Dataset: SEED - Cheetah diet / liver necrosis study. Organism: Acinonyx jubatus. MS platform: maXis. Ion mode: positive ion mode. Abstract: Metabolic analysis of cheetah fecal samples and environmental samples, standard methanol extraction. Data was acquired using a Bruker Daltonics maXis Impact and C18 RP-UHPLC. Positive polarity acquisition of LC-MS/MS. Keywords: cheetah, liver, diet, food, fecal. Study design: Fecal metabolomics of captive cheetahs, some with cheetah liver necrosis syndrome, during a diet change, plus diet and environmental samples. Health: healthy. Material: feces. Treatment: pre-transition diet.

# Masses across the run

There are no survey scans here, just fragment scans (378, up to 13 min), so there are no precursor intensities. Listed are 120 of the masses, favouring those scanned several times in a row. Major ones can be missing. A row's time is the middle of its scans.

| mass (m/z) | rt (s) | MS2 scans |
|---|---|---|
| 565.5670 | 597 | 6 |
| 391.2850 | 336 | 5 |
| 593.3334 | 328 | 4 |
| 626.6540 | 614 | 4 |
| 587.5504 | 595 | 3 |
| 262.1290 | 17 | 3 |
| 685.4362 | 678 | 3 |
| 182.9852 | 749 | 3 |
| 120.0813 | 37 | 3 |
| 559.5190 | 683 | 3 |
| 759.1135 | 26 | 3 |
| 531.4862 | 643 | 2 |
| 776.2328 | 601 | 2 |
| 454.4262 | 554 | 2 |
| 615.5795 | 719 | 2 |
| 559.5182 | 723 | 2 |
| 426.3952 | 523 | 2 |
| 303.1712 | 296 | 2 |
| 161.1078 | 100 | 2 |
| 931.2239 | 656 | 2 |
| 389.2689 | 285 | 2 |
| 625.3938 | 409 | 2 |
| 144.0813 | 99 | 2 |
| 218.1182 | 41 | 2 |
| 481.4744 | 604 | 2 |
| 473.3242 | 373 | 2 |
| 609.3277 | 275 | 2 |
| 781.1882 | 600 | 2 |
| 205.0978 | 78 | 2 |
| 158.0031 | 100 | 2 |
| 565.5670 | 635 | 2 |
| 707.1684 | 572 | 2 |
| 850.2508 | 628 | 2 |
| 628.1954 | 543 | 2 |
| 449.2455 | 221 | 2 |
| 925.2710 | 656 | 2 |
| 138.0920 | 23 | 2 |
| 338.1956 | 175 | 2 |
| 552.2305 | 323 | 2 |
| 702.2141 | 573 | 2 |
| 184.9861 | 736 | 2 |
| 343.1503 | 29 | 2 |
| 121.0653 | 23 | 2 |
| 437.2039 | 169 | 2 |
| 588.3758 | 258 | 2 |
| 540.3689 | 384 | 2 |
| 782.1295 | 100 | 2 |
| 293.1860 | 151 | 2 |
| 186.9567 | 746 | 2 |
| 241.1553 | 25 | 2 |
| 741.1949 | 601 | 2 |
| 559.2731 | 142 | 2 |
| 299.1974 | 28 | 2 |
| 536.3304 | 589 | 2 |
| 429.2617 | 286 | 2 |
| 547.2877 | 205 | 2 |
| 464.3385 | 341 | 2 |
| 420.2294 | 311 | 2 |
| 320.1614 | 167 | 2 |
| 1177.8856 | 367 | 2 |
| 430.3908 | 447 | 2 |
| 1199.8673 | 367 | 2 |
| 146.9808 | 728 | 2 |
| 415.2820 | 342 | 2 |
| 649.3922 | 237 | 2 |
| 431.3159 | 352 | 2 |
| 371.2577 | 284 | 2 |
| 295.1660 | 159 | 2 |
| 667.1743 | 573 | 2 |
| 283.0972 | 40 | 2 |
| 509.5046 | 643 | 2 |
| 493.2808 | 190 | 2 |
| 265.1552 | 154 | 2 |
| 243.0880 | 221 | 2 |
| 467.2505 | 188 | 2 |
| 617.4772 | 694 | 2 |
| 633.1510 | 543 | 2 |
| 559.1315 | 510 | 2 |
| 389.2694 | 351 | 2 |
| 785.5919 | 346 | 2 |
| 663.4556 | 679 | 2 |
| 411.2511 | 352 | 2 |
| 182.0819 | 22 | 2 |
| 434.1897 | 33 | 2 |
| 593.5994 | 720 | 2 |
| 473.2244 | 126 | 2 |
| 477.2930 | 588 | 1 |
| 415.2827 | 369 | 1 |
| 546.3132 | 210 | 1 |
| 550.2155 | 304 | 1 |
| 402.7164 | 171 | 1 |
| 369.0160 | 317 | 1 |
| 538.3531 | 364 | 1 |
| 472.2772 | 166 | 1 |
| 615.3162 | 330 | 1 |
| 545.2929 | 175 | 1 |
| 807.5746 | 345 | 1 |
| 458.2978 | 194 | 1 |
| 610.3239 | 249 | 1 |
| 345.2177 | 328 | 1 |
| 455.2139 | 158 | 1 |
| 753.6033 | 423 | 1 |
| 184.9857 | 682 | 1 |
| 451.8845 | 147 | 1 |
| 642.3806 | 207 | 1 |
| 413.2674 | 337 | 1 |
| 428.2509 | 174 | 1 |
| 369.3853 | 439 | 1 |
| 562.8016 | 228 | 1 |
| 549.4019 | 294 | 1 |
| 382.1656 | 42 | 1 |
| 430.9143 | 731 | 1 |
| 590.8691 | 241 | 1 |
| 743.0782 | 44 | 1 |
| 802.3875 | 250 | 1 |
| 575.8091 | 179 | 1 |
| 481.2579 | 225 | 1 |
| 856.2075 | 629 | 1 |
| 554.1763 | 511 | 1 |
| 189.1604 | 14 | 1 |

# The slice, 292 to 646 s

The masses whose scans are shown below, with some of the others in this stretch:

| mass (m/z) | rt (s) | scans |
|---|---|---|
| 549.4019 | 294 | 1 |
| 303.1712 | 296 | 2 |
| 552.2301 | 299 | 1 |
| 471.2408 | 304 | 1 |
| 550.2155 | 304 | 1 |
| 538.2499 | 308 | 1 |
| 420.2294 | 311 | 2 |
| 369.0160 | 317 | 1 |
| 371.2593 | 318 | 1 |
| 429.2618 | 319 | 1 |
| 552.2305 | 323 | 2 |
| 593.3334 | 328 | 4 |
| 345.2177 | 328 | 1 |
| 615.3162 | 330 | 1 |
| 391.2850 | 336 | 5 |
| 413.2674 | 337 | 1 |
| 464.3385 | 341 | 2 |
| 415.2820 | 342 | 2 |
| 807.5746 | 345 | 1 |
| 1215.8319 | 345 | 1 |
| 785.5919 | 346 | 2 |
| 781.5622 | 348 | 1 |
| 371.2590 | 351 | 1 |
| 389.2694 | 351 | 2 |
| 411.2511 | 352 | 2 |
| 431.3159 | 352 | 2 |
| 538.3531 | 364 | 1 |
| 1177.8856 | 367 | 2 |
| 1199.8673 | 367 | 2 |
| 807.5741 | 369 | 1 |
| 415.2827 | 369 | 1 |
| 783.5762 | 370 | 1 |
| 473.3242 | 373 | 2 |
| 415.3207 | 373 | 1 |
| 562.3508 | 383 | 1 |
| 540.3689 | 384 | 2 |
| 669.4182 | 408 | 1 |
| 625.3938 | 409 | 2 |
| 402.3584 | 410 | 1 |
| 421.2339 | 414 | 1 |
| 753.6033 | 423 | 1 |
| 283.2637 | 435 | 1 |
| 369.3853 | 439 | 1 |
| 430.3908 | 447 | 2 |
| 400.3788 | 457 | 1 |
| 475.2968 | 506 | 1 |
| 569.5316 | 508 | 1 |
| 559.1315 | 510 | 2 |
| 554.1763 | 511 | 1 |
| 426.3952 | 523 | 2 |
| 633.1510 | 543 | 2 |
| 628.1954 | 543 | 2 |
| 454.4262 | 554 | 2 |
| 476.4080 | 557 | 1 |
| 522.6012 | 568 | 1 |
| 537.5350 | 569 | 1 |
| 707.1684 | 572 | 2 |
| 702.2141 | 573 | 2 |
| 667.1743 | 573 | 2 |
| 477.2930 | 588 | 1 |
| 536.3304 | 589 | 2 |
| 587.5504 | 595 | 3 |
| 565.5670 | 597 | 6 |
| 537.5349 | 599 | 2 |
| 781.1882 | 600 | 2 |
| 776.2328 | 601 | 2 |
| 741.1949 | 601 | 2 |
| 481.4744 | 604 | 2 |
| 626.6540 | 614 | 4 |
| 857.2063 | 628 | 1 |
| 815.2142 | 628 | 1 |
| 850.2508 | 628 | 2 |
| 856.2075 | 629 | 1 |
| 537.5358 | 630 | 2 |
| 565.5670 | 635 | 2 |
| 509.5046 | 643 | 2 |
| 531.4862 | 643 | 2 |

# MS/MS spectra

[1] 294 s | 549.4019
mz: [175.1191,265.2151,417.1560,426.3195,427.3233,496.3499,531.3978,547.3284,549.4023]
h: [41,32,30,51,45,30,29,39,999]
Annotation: Best ion formula, uncertain: C30H53N4O5+.

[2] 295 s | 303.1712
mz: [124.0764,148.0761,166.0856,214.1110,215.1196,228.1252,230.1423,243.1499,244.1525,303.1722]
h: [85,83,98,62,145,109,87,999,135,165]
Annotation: Tentatively CCC1=C(C)C(=O)NC1=Cc1[nH]c(C)c(CCC(=O)O)c1C or a related isomer (C17H22N2O3, [M+H]+). (p = 0.51). Likely class: Tetrapyrroles and derivatives.
Chance of each structure for C17H22N2O3 [M+H]+:
- CCC1=C(C)C(=O)NC1=Cc1[nH]c(C)c(CCC(=O)O)c1C 0.20
- CCC1=C(CC)C(=Cc2[nH]cc(CCC(=O)O)c2C)NC1=O 0.04
- CCC1=C(C)C(=O)NC1=Cc1cc(C)c(CCCC(=O)O)[nH]1 0.03
- none of these 0.73
Fragment ions:
- 124.0764 = C7H10NO+
- 148.0761 = C9H10NO+
- 215.1196 = C13H15N2O+ (C4H8O2 lost)
- 243.1499 = C15H19N2O+ (C2H4O2 lost)
- 303.1722 = C17H23N2O3+ precursor

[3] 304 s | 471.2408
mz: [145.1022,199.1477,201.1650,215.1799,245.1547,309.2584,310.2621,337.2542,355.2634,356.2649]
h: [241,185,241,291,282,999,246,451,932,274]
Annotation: C24H39O7S+; most likely C24H38O7S as [M+H]+. No structure assigned. (p = 0.84). Likely class: Steroids and steroid derivatives.
Chance of each structure for C24H38O7S [M+H]+:
- CC(CCC(=O)O)C1CCC2C3CCC4CC(OS(=O)(=O)O)CCC4(C)C3CC(=O)C12C (in silico) 0.13
- none of these 0.87
Fragment ions:
- 145.1022 = C11H13+
- 201.1650 = C15H21+
- 215.1799 = C16H23+
- 245.1547 = C16H21O2+
- 309.2584 = C23H33+

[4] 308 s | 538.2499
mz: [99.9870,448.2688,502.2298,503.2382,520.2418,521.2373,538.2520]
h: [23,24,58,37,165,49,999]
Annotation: Best ion formula, uncertain: C30H34F2N3O4+. A better scan would help confirm this. (p = 0.76).
Chance of each structure for C30H33F2N3O4 [M+H]+:
- CC(C)(O)c1ccc(CN2CCC(c3ccc4ncc(C5CCC(=O)NC5=O)cc4c3F)C(C)(O)C2)cc1F 0.23
- Cc1cccc(C(F)F)c1Oc1ccc(C(C)(C)O)cc1-c1cn(C)c(=O)c2[nH]c(C(=O)NC(C)(C)C)cc12 0.05
- none of these 0.72
Fragment ions:
- 448.2688 = C29H34F2N2+•
- 502.2298 = C30H31FN2O4+•
- 503.2382 = C30H32FN2O4+ (H2FN lost)
- 520.2418 = C30H32F2N3O3+ (H2O lost)
- 538.2520 = C30H34F2N3O4+ precursor

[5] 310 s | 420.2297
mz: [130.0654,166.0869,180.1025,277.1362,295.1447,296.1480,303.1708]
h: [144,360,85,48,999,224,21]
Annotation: Best ion formula, uncertain: C25H30N3O3+. (p = 0.61).
Fragment ions:
- 130.0654 = C9H8N+
- 166.0869 = C9H12NO2+
- 180.1025 = C10H14NO2+
- 295.1447 = C18H19N2O2+

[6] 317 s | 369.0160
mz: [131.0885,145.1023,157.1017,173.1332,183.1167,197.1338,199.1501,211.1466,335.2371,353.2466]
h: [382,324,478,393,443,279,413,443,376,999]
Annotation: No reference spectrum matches. No confident formula. Small ions: 157.1017 C12H13+, 145.1023 C11H13+.

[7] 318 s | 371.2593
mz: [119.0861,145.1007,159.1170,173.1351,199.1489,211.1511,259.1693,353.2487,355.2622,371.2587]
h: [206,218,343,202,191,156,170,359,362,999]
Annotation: Composition C24H35O3+; not identified further.

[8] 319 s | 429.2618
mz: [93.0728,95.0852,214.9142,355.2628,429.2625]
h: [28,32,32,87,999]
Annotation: Composition C24H38NaO5+; not identified further. (p = 0.91).
Fragment ions:
- 95.0852 = C7H11+
- 355.2628 = C22H36NaO2+ (C2H2O3 lost)
- 429.2625 = C24H38NaO5+ precursor

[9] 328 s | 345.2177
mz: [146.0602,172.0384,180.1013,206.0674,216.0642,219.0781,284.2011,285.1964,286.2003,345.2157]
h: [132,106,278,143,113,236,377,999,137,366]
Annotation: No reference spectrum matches. Ranked ion formulas (unconfirmed): C20H29N2O3+ 0.88. If right, neutral C20H28N2O3, [M+H]+. Under C20H29N2O3+: assigned product ions: 285.1964 C18H25N2O+, 284.2011 C19H26NO+, 219.0781 C11H11N2O3+, 146.0602 C9H8NO+. Neutral losses: C2H4O2 to 285.1964.

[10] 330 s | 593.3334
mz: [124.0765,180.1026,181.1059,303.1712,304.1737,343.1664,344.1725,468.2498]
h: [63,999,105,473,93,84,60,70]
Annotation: Tentatively Urobilinogen, CCC1=C(C)C(Cc2[nH]c(Cc3[nH]c(CC4NC(=O)C(C)=C4CC)c(C)c3CCC(=O)O)c(CCC(=O)O)c2C)NC1=O (C33H44N4O6, [M+H]+). (p = 0.65). Likely class: Tetrapyrroles and derivatives.
Chance of each structure for C33H44N4O6 [M+H]+:
- Urobilinogen, CCC1=C(C)C(Cc2[nH]c(Cc3[nH]c(CC4NC(=O)C(C)=C4CC)c(C)c3CCC(=O)O)c(CCC(=O)O)c2C)NC1=O 0.65
- CCC1=C(C)C(Cc2[nH]c(Cc3[nH]c(CC4NC(=O)C(CC)=C4C)c(C)c3CCC(=O)O)c(CCC(=O)O)c2C)NC1=O 0.06
- none of these 0.29
Fragment ions:
- 124.0765 = C7H10NO+
- 180.1026 = C10H14NO2+
- 303.1712 = C17H23N2O3+
- 343.1664 = C19H23N2O4+
- 468.2498 = C26H34N3O5+

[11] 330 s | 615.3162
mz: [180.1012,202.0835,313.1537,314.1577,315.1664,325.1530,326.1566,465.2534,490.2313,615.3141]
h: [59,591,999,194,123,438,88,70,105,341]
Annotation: Comes out with scan 10, and the two masses fit one molecule, C33H44N4O6, as [M+H]+ there and [M+Na]+ here. [M+Na]+ of C33H44N4O6, probably Urobilinogen, CCC1=C(C)C(Cc2[nH]c(Cc3[nH]c(CC4NC(=O)C(C)=C4CC)c(C)c3CCC(=O)O)c(CCC(=O)O)c2C)NC1=O. (p = 0.72). Likely class: Tetrapyrroles and derivatives.
Chance of each structure for C33H44N4O6 [M+Na]+:
- Urobilinogen, CCC1=C(C)C(Cc2[nH]c(Cc3[nH]c(CC4NC(=O)C(C)=C4CC)c(C)c3CCC(=O)O)c(CCC(=O)O)c2C)NC1=O 0.72
- CCC1=C(C)C(Cc2[nH]c(Cc3[nH]c(CC4NC(=O)C(CC)=C4C)c(C)c3CCC(=O)O)c(CCC(=O)O)c2C)NC1=O 0.08
- none of these 0.20
Fragment ions:
- 202.0835 = C7H12N3O4+
- 313.1537 = C16H22N2NaO3+
- 490.2313 = C26H33N3NaO5+
- 615.3141 = C33H44N4NaO6+ precursor

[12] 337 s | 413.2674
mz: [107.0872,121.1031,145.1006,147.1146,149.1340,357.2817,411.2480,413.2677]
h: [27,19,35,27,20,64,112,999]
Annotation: Composition C24H38NaO4+; not identified further. A better scan would help confirm this.

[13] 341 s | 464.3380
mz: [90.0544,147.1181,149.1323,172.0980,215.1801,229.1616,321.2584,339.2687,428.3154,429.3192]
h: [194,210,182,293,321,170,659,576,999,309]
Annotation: Composition C27H46NO5+; not identified further. (p = 0.97). Likely class: Steroids and steroid derivatives. A better scan would help confirm this.
Fragment ions:
- 90.0544 = C3H8NO2+
- 147.1181 = C11H15+
- 149.1323 = C11H17+
- 172.0980 = C8H14NO3+
- 215.1801 = C16H23+
- 321.2584 = C24H33+
- 339.2687 = C24H35O+

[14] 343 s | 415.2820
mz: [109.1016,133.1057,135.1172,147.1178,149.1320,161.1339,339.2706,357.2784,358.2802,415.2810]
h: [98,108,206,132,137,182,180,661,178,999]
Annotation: Tentative: ChenoDeoxyCholic acid (C24H40O4, [M+Na]+), CC(CCC(=O)O)C1CCC2C3C(O)CC4CC(O)CCC4(C)C3CCC12C, or a close isomer. The isomer Isodeoxycholic acid (CC(CCC(=O)O)C1CCC2C3C(O)CC4CCCCC4(C)C3CC(O)C12C) fits about as well.
Fragment ions:
- 109.1016 = C8H13+
- 135.1172 = C10H15+
- 147.1178 = C11H15+
- 161.1339 = C12H17+
- 357.2784 = C22H38NaO2+ (C2H2O2 lost)
- 415.2810 = C24H40NaO4+ precursor

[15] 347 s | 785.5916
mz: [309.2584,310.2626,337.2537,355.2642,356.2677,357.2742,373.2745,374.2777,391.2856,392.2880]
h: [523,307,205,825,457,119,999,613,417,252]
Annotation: Elutes with scan 14, and together they fit one molecule, C24H40O4, as [M+Na]+ there and [2M+H]+ here. That would make the ion C48H81O8+.
Fragment ions:
- 309.2584 = C23H33+
- 337.2537 = C24H33O+
- 355.2642 = C24H35O2+
- 373.2745 = C24H37O3+
- 391.2856 = C24H39O4+

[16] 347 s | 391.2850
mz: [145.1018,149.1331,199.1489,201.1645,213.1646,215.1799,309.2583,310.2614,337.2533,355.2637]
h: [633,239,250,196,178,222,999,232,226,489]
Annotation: [M+H]+ of 12-Ketolithocholic acid (C24H38O4); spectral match. CC(CCC(=O)O)C1CCC2C3CCC4CC(O)CCC4(C)C3CC(=O)C12C. Class: Lipids and lipid-like molecules / Steroids and steroid derivatives.
Fragment ions:
- 145.1018 = C11H13+
- 149.1331 = C11H17+
- 199.1489 = C15H19+
- 201.1645 = C15H21+
- 213.1646 = C16H21+
- 215.1799 = C16H23+
- 309.2583 = C23H33+
- 337.2533 = C24H33O+ (3 H2O lost)
- 355.2637 = C24H35O2+ (2 H2O lost)

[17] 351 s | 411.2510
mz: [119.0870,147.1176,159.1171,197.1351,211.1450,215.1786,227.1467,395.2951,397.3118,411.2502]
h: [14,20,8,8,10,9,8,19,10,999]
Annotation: Best ion formula, uncertain: C24H36NaO4+.

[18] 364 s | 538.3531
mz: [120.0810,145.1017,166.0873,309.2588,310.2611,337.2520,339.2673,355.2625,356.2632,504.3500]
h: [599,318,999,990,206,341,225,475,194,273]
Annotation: Best ion formula, uncertain: C33H48NO5+. The call may need more than this one scan. (p = 0.68).
Chance of each structure for C33H47NO5 [M+H]+:
- CC(CCC(=O)NC(Cc1ccccc1)C(=O)O)C1CCC2C3CCC4CC(=O)CCC4(C)C3CC(O)C12C (in silico) 0.14
- 7-oxophenylalaninolithocholic acid, CC(CCC(=O)NC(Cc1ccccc1)C(=O)O)C1CCC2C3C(=O)CC4CC(O)CCC4(C)C3CCC12C 0.05
- none of these 0.81
Fragment ions:
- 120.0810 = C8H10N+
- 145.1017 = C11H13+
- 166.0873 = C9H12NO2+
- 309.2588 = C23H33+

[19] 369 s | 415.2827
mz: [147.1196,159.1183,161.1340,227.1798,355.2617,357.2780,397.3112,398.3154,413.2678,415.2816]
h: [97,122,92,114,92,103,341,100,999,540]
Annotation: Composition C24H40NaO4+; not identified further.

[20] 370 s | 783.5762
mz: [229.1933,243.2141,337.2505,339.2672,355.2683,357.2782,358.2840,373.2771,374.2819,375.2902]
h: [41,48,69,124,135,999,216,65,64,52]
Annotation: Best ion formula, uncertain: C48H79O8+. A better scan would help confirm this.

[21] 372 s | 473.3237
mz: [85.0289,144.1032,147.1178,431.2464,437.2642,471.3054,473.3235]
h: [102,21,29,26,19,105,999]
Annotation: Best ion formula, uncertain: C27H46NaO5+.

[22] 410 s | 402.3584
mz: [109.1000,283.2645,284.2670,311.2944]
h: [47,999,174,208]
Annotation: Tentatively 2-hexadecanoyloxyethyl-bis(2-hydroxyethyl)-methylazanium, CCCCCCCCCCCCCCCC(=O)OCC[N+](C)(CCO)CCO or a related isomer (C23H48NO4, [M]+). (p = 0.69).
Fragment ions:
- 283.2645 = C18H35O2+

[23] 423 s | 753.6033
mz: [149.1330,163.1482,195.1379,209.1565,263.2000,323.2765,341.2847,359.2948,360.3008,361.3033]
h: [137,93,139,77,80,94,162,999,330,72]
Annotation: Composition C48H81O6+; not identified further. A better scan would help confirm this. (p = 0.97).
Fragment ions:
- 149.1330 = C11H17+
- 163.1482 = C12H19+
- 195.1379 = C12H19O2+
- 341.2847 = C24H37O+
- 359.2948 = C24H39O2+

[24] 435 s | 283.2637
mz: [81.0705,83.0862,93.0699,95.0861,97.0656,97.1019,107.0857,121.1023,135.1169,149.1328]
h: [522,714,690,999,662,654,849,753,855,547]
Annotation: C18H35O2+; most likely C18H34O2 as [M+H]+. No structure assigned. (p = 0.86). Likely class: Fatty Acyls.
Fragment ions:
- 81.0705 = C6H9+
- 83.0862 = C6H11+
- 93.0699 = C7H9+
- 95.0861 = C7H11+
- 97.0656 = C6H9O+
- 97.1019 = C7H13+
- 107.0857 = C8H11+
- 121.1023 = C9H13+
- 135.1169 = C10H15+
- 149.1328 = C11H17+

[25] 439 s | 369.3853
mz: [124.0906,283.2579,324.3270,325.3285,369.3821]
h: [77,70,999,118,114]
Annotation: Likely Stearamidopropyl dimethylamine, CCCCCCCCCCCCCCCCCC(=O)NCCCN(C)C or a close isomer (C23H48N2O, [M+H]+). (p = 0.81). Likely class: Fatty Acyls.
Fragment ions:
- 324.3270 = C21H42NO+ (C2H7N lost)
- 369.3821 = C23H49N2O+ precursor

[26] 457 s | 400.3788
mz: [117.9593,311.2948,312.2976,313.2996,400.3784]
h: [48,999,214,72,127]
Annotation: Best ion formula, uncertain: C24H50NO3+. (p = 0.90).
Chance of each structure for C24H50NO3 [M]+:
- 2-hydroxyethyl-dimethyl-(2-octadecanoyloxyethyl)azanium, CCCCCCCCCCCCCCCCCC(=O)OCC[N+](C)(C)CCO 0.42
- none of these 0.58
Fragment ions:
- 311.2948 = C20H39O2+ (C4H11NO lost)
- 400.3784 = C24H50NO3+ precursor

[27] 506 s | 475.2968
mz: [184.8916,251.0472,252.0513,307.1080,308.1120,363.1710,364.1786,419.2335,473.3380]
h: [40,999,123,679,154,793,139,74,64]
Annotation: Composition C28H44O4P+; not identified further. A better scan would help confirm this.

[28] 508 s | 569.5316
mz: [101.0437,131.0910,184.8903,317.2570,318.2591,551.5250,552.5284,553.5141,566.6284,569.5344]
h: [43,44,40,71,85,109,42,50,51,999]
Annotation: Best ion formula, uncertain: C39H69O2+. A better scan would help confirm this.

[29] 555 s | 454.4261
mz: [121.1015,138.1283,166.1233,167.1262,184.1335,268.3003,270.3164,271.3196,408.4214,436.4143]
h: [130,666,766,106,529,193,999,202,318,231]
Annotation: Tentatively 10-(octadecylamino)-10-oxodecanoic acid, CCCCCCCCCCCCCCCCCCNC(=O)CCCCCCCCC(=O)O or a related isomer (C28H55NO3, [M+H]+). (p = 0.69). Likely class: Fatty Acyls.
Fragment ions:
- 121.1015 = C9H13+
- 138.1283 = C9H16N+
- 166.1233 = C10H16NO+
- 184.1335 = C10H18NO2+
- 268.3003 = C18H38N+
- 270.3164 = C18H40N+
- 408.4214 = C27H54NO+ (CH2O2 lost)

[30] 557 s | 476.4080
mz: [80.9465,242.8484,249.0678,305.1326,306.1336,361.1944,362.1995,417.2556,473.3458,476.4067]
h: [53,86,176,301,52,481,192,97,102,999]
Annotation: Comes out with scan 29, and together they fit one molecule, C28H55NO3, as [M+H]+ there and [M+Na]+ here. The ion is then C28H55NNaO3+.

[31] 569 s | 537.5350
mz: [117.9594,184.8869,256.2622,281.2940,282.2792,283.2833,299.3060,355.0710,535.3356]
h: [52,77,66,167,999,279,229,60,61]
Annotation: Tentatively N-[2-(hexadecanoylamino)ethyl]hexadecanamide, CCCCCCCCCCCCCCCC(=O)NCCNC(=O)CCCCCCCCCCCCCCC or a related isomer (C34H68N2O2, [M+H]+). (p = 0.59). Likely class: Fatty Acyls. A better scan would help confirm this.
Fragment ions:
- 282.2792 = C18H36NO+
- 299.3060 = C18H39N2O+

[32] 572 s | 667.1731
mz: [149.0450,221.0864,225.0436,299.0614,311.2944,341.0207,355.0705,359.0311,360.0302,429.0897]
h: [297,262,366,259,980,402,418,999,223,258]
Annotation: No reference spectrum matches. No confident formula.

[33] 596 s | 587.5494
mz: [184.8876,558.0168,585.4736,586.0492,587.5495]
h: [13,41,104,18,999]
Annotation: Composition C36H72N2NaO2+; not identified further. Another ion of the same compound would help confirm this.

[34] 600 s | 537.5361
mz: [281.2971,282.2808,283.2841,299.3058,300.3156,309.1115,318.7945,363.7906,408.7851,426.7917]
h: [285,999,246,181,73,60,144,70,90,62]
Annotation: Tentatively N-[2-(hexadecanoylamino)ethyl]hexadecanamide, CCCCCCCCCCCCCCCC(=O)NCCNC(=O)CCCCCCCCCCCCCCC or a related isomer (C34H68N2O2, [M+H]+). (p = 0.63). Likely class: Fatty Acyls.
Fragment ions:
- 281.2971 = C18H37N2+
- 282.2808 = C18H36NO+
- 299.3058 = C18H39N2O+

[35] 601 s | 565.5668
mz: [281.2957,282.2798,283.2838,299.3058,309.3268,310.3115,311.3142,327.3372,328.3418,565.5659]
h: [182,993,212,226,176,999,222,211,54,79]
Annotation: Likely N-[2-(hexadecanoylamino)ethyl]octadecanamide, CCCCCCCCCCCCCCCCCC(=O)NCCNC(=O)CCCCCCCCCCCCCCC or a close isomer (C36H72N2O2, [M+H]+). (p = 0.73). Likely class: Fatty Acyls.
Fragment ions:
- 281.2957 = C18H37N2+
- 282.2798 = C18H36NO+
- 299.3058 = C18H39N2O+
- 309.3268 = C20H41N2+
- 310.3115 = C20H40NO+
- 327.3372 = C20H43N2O+
- 565.5659 = C36H73N2O2+ precursor

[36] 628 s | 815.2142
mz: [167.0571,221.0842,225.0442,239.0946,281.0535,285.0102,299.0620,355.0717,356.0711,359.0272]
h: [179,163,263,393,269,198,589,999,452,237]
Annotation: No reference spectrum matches. No confident formula. Small ions: 167.0571 C6H7N4O2+.

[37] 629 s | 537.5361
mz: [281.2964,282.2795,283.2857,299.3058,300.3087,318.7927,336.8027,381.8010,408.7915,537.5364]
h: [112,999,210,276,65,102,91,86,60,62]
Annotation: Tentatively N-[2-(hexadecanoylamino)ethyl]hexadecanamide, CCCCCCCCCCCCCCCC(=O)NCCNC(=O)CCCCCCCCCCCCCCC or a related isomer (C34H68N2O2, [M+H]+). (p = 0.64). Likely class: Fatty Acyls.
Fragment ions:
- 281.2964 = C18H37N2+
- 282.2795 = C18H36NO+
- 299.3058 = C18H39N2O+
- 537.5364 = C34H69N2O2+ precursor

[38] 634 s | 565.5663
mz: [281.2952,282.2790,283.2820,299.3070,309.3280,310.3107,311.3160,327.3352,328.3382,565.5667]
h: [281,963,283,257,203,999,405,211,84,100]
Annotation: Likely N-[2-(hexadecanoylamino)ethyl]octadecanamide, CCCCCCCCCCCCCCCCCC(=O)NCCNC(=O)CCCCCCCCCCCCCCC or a close isomer (C36H72N2O2, [M+H]+).

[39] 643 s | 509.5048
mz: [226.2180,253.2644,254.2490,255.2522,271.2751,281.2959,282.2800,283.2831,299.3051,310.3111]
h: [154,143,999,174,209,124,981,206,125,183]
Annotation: Tentatively N-[2-(tetradecanoylamino)ethyl]hexadecanamide, CCCCCCCCCCCCCCCC(=O)NCCNC(=O)CCCCCCCCCCCCC or a related isomer (C32H64N2O2, [M+H]+). (p = 0.50). Likely class: Fatty Acyls.
Fragment ions:
- 226.2180 = C14H28NO+
- 253.2644 = C16H33N2+
- 254.2490 = C16H32NO+
- 271.2751 = C16H35N2O+
- 281.2959 = C18H37N2+
- 282.2800 = C18H36NO+
- 310.3111 = C20H40NO+

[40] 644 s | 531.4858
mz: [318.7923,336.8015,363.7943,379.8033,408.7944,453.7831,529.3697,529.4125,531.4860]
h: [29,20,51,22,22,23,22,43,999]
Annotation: Elutes with scan 39, and the two masses fit one molecule, C32H64N2O2, as [M+H]+ there and [M+Na]+ here. So this ion is probably C32H64N2NaO2+.

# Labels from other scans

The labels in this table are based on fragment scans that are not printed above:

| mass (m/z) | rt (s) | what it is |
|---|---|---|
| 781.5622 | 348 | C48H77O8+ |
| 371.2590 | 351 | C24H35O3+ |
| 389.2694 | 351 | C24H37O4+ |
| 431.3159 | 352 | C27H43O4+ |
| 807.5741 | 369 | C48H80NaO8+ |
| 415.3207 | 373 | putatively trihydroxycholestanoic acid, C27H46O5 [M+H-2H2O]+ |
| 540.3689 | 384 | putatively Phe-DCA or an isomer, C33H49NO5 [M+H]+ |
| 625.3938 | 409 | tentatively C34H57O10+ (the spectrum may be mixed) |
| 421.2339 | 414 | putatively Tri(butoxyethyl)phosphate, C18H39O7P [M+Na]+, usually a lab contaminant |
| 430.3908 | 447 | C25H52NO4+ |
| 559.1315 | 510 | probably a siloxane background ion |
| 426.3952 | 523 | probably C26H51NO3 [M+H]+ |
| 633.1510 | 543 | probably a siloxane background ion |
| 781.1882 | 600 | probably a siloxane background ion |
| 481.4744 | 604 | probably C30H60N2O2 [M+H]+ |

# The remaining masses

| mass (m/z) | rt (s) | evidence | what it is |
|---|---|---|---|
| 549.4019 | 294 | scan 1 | tentatively C30H53N4O5+ |
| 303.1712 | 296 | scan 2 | tentatively CCC1=C(C)C(=O)NC1=Cc1[nH]c(C)c(CCC(=O)O)c1C or an isomer, C17H22N2O3 [M+H]+ |
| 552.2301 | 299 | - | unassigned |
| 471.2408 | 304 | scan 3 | probably C24H38O7S [M+H]+ |
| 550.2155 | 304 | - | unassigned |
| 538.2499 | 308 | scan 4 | tentatively C30H34F2N3O4+ |
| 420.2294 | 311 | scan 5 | tentatively C25H30N3O3+ |
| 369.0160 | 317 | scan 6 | unassigned |
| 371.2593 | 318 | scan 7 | probably C24H35O3+ |
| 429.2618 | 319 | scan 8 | C24H38NaO5+ |
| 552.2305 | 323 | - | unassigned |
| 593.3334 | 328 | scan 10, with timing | probably [M+H]+ of the molecule that gives 615.3162 (likely Urobilinogen) |
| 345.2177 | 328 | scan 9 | unassigned |
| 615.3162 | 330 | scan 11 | likely Urobilinogen, C33H44N4O6 [M+Na]+ |
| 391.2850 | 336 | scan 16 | putatively 12-Ketolithocholic acid, C24H38O4 [M+H]+ |
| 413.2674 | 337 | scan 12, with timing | probably [M+Na]+ of the molecule that gives 391.2850 (putatively 12-Ketolithocholic acid) |
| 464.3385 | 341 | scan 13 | probably C27H46NO5+ |
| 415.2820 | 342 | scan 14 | tentatively ChenoDeoxyCholic acid or an isomer, C24H40O4 [M+Na]+ |
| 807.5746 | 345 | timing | probably [2M+Na]+ of the molecule that gives 415.2820 (tentatively ChenoDeoxyCholic acid or an isomer) |
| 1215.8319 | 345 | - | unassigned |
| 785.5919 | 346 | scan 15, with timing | probably [2M+H]+ of the molecule that gives 415.2820 (tentatively ChenoDeoxyCholic acid or an isomer) |
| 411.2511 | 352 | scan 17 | tentatively C24H36NaO4+ |
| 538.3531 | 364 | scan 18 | tentatively C33H48NO5+ |
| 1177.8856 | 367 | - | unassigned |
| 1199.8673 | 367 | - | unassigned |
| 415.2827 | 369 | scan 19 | probably C24H40NaO4+ |
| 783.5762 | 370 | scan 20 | tentatively C48H79O8+ |
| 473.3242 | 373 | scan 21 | tentatively C27H46NaO5+ |
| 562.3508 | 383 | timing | probably [M+Na]+ of the molecule that gives 540.3689 (putatively Phe-DCA or an isomer) |
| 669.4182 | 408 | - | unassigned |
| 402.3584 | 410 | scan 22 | tentatively 2-hexadecanoyloxyethyl-bis(2-hydroxyethyl)-methylazanium or an isomer, C23H48NO4 [M]+, usually a lab contaminant |
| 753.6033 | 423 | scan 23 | probably C48H81O6+ |
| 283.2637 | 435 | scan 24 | probably C18H34O2 [M+H]+ |
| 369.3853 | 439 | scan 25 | likely Stearamidopropyl dimethylamine or an isomer, C23H48N2O [M+H]+, usually a lab contaminant |
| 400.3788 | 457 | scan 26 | tentatively C24H50NO3+ |
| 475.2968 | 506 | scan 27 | probably C28H44O4P+ |
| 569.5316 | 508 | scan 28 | tentatively C39H69O2+ |
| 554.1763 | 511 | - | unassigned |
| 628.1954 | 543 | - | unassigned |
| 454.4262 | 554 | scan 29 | tentatively 10-(octadecylamino)-10-oxodecanoic acid or an isomer, C28H55NO3 [M+H]+, usually a lab contaminant |
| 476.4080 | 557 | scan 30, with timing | probably [M+Na]+ of the molecule that gives 454.4262 (tentatively 10-(octadecylamino)-10-oxodecanoic acid or an isomer), usually a lab contaminant |
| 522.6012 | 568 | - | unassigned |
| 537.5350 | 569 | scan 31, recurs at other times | tentatively N-[2-(hexadecanoylamino)ethyl]hexadecanamide or an isomer, C34H68N2O2 [M+H]+, usually a lab contaminant (perhaps background, or a peak's tail) |
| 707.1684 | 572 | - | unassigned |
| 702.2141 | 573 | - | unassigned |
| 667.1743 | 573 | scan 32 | unassigned |
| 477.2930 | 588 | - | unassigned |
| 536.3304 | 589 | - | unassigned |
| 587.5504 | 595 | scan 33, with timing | probably [M+Na]+ of the molecule that gives 565.5670 (likely N-[2-(hexadecanoylamino)ethyl]octadecanamide or an isomer), usually a lab contaminant |
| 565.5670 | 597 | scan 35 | likely N-[2-(hexadecanoylamino)ethyl]octadecanamide or an isomer, C36H72N2O2 [M+H]+, usually a lab contaminant |
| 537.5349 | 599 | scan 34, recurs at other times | tentatively N-[2-(hexadecanoylamino)ethyl]hexadecanamide or an isomer, C34H68N2O2 [M+H]+, usually a lab contaminant (perhaps background, or a peak's tail) |
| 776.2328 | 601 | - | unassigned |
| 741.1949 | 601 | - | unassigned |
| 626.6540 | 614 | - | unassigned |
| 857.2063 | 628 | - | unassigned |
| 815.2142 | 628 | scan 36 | unassigned |
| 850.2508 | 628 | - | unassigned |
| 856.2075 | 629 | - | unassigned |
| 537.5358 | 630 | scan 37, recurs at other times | tentatively N-[2-(hexadecanoylamino)ethyl]hexadecanamide or an isomer, C34H68N2O2 [M+H]+, usually a lab contaminant (perhaps background, or a peak's tail) |
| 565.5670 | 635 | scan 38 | likely N-[2-(hexadecanoylamino)ethyl]octadecanamide or an isomer, C36H72N2O2 [M+H]+, usually a lab contaminant |
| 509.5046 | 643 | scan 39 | tentatively N-[2-(tetradecanoylamino)ethyl]hexadecanamide or an isomer, C32H64N2O2 [M+H]+, usually a lab contaminant |
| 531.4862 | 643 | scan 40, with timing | probably [M+Na]+ of the molecule that gives 509.5046 (C32H64N2O2), usually a lab contaminant |

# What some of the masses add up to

- At 330 s, 2 masses probably come from one molecule, likely Urobilinogen (C33H44N4O6): 615.3162 [M+Na]+ and 593.3334 [M+H]+.
- At 336 s, 2 masses probably come from one molecule, putatively 12-Ketolithocholic acid (C24H38O4): 391.2850 [M+H]+ and 413.2674 [M+Na]+.
- At 342 s, 3 masses probably come from one molecule, tentatively ChenoDeoxyCholic acid or an isomer (C24H40O4): 415.2820 [M+Na]+, 785.5919 [2M+H]+ and 807.5746 [2M+Na]+.
- At 384 s, 2 masses probably come from one molecule, putatively Phe-DCA or an isomer (C33H49NO5): 540.3689 [M+H]+ and 562.3508 [M+Na]+.
- At 554 s, 2 masses probably come from one molecule, tentatively 10-(octadecylamino)-10-oxodecanoic acid or an isomer (C28H55NO3), usually a lab contaminant: 454.4262 [M+H]+ and 476.4080 [M+Na]+.
- At 597 s, 2 masses probably come from one molecule, likely N-[2-(hexadecanoylamino)ethyl]octadecanamide or an isomer (C36H72N2O2), usually a lab contaminant: 565.5670 [M+H]+ and 587.5504 [M+Na]+.
- At 643 s, 2 masses probably come from one molecule, tentatively N-[2-(tetradecanoylamino)ethyl]hexadecanamide or an isomer (C32H64N2O2), usually a lab contaminant: 509.5046 [M+H]+ and 531.4862 [M+Na]+.